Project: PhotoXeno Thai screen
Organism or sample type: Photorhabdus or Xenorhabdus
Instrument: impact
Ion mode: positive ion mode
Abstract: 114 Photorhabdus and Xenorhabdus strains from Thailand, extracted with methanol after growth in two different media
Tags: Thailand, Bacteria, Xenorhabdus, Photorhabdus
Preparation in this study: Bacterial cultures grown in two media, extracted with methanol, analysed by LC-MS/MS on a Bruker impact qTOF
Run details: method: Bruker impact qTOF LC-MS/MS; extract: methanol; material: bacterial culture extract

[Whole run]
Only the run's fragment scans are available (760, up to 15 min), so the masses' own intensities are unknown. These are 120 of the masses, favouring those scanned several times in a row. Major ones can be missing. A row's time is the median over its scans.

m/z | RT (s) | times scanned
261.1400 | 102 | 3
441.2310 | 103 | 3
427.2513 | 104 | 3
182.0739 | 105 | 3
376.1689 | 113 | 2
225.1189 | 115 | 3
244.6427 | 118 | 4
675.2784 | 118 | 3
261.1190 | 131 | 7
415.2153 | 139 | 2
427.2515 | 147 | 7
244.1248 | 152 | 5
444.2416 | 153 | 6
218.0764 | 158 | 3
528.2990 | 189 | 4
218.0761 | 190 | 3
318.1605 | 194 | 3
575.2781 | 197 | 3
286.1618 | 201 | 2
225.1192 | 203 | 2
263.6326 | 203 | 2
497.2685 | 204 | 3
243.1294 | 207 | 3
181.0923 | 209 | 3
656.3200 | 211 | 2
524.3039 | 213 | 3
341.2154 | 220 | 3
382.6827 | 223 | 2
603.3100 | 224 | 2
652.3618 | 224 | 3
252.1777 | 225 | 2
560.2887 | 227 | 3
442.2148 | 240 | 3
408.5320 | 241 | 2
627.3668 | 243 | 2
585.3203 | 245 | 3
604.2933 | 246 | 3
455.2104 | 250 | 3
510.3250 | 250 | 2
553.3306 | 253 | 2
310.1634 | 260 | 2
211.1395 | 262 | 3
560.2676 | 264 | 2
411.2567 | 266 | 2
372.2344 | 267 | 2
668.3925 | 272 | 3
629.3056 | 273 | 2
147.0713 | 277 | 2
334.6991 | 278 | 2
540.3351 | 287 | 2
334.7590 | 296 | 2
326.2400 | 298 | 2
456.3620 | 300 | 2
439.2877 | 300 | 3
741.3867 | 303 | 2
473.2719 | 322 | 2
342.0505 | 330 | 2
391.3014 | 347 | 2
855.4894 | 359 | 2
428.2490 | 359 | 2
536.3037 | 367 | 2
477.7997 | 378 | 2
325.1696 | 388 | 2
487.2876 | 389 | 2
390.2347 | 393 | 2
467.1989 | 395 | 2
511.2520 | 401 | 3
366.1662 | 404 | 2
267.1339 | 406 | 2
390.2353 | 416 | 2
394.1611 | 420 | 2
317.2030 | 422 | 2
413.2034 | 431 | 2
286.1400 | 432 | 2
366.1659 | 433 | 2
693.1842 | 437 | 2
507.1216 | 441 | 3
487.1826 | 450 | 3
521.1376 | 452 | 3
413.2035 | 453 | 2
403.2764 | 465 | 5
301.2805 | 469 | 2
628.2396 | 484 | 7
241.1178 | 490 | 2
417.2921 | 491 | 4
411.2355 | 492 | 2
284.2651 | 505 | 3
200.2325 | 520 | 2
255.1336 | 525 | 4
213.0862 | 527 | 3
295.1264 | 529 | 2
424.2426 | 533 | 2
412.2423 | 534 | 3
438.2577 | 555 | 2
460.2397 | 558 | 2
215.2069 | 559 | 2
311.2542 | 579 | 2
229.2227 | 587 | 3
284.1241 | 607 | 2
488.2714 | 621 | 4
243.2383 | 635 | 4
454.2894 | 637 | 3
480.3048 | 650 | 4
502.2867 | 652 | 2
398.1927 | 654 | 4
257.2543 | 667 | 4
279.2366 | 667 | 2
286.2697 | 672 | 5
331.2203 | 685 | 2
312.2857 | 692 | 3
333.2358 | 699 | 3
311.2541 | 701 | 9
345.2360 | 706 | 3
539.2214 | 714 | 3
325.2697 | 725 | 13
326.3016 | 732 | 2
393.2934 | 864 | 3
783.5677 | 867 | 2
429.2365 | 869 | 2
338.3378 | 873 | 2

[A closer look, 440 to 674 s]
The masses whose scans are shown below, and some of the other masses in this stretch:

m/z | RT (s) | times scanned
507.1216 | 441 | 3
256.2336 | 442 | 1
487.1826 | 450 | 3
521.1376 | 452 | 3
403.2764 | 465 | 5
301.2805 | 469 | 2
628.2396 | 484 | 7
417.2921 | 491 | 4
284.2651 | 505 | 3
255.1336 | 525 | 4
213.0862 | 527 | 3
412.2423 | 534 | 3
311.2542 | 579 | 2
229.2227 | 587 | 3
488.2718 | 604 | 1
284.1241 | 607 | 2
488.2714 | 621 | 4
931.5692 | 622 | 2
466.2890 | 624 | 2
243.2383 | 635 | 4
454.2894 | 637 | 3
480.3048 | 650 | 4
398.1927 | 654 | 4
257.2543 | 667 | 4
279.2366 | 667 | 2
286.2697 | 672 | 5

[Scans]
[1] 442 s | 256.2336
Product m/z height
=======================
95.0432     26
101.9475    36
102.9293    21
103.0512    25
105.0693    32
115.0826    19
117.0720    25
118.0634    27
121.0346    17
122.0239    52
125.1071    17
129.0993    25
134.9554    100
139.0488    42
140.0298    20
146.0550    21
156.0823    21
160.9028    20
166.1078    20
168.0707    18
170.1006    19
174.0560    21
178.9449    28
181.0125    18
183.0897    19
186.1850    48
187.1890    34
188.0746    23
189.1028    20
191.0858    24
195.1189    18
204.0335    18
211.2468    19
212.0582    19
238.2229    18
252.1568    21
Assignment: Mass differences fit H2O to 238.2229. Formula: undetermined. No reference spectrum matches.

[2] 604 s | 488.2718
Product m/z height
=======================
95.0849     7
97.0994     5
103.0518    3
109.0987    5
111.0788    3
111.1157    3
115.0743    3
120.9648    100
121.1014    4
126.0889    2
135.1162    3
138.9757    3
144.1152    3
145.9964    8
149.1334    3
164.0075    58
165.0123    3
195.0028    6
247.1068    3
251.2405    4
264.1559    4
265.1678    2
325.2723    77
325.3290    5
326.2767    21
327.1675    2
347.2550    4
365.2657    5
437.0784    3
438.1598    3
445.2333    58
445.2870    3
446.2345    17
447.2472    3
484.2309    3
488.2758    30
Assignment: Composition C22H44NNaO7P+; not identified further. (p = 0.98). Class: Glycerophospholipids.
Fragment ions: 488.2758 = C22H44NNaO7P+ precursor | 445.2333 = C20H39NaO7P+ | 365.2657 = C20H38NaO4+ | 347.2550 = C20H36NaO3+ | 164.0075 = C2H8NNaO4P+ | 145.9964 = C2H6NNaO3P+ | 121.1014 = C9H13+ | 97.0994 = C7H13+ | 95.0849 = C7H11+

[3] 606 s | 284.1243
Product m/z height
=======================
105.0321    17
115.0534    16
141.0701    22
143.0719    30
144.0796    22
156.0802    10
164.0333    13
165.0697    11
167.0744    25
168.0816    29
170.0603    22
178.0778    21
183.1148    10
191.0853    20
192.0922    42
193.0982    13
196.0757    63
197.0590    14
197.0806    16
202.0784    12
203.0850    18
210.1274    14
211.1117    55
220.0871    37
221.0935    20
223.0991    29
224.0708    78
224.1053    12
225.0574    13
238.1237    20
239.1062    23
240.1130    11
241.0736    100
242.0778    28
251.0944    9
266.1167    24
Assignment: Probably not a sample metabolite as such: calcium adduct ion, CaC11H25O4Na+. (p = 0.68)

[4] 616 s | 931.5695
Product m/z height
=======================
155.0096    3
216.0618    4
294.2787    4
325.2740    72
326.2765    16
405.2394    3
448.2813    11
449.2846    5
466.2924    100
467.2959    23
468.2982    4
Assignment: Tentative composition C44H89N2O14P2+. (p = 0.81) Class: Glycerophospholipids.

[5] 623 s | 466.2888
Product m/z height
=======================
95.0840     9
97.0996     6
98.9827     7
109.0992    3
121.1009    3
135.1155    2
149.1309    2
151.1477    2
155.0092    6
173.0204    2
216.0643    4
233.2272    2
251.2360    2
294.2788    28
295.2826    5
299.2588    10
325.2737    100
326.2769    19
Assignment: Fragments are those of a lysophosphatidylethanolamine. Mass fits LPE 17:1, C22H44NO7P, as [M+H]+. The chain is known only by its carbons and double bonds.
Fragment ions: 325.2737 = C20H37O3+ | 294.2788 = C19H36NO+ | 155.0092 = C3H8O5P+ | 98.9827 = H4O4P+ | 97.0996 = C7H13+ | 95.0840 = C7H11+

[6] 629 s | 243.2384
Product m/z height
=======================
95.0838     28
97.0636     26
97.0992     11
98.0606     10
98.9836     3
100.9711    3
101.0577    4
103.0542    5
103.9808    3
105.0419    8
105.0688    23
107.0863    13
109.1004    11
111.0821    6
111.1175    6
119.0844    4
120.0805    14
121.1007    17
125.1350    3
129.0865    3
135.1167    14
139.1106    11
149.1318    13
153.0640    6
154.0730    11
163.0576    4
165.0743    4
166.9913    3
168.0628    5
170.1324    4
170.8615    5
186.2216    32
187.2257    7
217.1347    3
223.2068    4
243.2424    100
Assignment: By mass alone: 97.0992 C7H13+. Formula: undetermined. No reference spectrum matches.

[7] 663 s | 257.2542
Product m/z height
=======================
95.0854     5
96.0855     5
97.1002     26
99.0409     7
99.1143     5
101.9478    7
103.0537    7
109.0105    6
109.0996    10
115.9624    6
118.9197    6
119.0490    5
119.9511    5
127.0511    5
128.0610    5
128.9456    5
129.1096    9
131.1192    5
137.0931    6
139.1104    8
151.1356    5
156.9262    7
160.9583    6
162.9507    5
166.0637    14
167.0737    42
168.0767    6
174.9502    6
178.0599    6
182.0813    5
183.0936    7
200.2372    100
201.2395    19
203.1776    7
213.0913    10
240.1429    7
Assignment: Likely formula C15H32N2O ([M+H]+, ion C15H33N2O+). A better scan would help confirm this. (p = 0.79).
Fragment ions: 200.2372 = C13H30N+ | 139.1104 = C9H15O+ | 109.0996 = C8H13+ | 99.1143 = C7H15+ | 97.1002 = C7H13+ | 95.0854 = C7H11+

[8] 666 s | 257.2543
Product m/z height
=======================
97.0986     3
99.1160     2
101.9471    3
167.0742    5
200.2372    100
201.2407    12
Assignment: Tentative composition C15H33N2O+. A better scan would help confirm this. (p = 0.73).
Fragment ions: 200.2372 = C13H30N+

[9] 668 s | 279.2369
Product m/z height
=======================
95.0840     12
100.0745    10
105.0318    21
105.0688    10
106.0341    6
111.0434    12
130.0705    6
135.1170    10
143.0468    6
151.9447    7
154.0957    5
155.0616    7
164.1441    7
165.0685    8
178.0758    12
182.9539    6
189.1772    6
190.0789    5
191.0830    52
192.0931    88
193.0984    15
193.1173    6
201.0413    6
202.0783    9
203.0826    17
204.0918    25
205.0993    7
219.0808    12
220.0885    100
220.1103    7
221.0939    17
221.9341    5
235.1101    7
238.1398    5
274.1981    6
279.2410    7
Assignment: Elutes with scan 7, and together they fit one molecule, C15H32N2O, as [M+H]+ there and [M+Na]+ here. Without that clue: Formula: undetermined. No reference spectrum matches.

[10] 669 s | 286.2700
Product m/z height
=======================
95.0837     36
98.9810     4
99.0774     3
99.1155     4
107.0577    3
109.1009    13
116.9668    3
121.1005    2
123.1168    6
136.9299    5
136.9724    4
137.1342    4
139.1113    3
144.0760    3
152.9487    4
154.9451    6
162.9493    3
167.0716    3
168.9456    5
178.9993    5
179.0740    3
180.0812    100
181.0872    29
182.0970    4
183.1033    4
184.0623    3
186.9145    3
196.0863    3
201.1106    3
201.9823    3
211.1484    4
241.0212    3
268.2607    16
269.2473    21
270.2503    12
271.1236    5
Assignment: Tentative composition C17H36NO2+. Much of the strong signal is not assigned to this ion.

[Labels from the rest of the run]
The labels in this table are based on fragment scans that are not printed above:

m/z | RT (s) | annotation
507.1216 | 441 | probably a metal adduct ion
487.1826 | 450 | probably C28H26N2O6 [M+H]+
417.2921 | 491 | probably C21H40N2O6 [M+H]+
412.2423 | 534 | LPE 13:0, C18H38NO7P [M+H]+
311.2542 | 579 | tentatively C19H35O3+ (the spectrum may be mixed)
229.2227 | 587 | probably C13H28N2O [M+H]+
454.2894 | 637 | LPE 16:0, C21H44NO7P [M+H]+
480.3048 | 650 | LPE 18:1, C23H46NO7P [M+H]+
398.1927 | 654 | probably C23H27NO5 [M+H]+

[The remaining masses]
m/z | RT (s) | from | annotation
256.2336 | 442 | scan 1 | unknown
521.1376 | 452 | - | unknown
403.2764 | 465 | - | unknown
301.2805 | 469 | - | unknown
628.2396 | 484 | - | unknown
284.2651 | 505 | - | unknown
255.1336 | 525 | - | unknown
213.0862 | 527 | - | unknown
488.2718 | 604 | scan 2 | C22H44NNaO7P+
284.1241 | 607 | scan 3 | probably a calcium adduct ion
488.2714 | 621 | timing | probably [M+Na]+ of the molecule that gives 466.2890 (LPE 17:1)
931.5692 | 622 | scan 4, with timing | probably [2M+H]+ of the molecule that gives 466.2890 (LPE 17:1)
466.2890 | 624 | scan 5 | LPE 17:1, C22H44NO7P [M+H]+
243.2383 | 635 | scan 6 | unknown
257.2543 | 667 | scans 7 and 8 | probably C15H32N2O [M+H]+
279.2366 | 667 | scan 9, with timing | probably [M+Na]+ of the molecule that gives 257.2543 (C15H32N2O)
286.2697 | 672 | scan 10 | tentatively C17H36NO2+ (the spectrum may be mixed)

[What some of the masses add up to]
- At 624 s, 3 masses probably come from one molecule, LPE 17:1 (C22H44NO7P): 466.2890 [M+H]+, 488.2714 [M+Na]+ and 931.5692 [2M+H]+.
- At 667 s, 2 masses probably come from one molecule, C15H32N2O: 257.2543 [M+H]+ and 279.2366 [M+Na]+.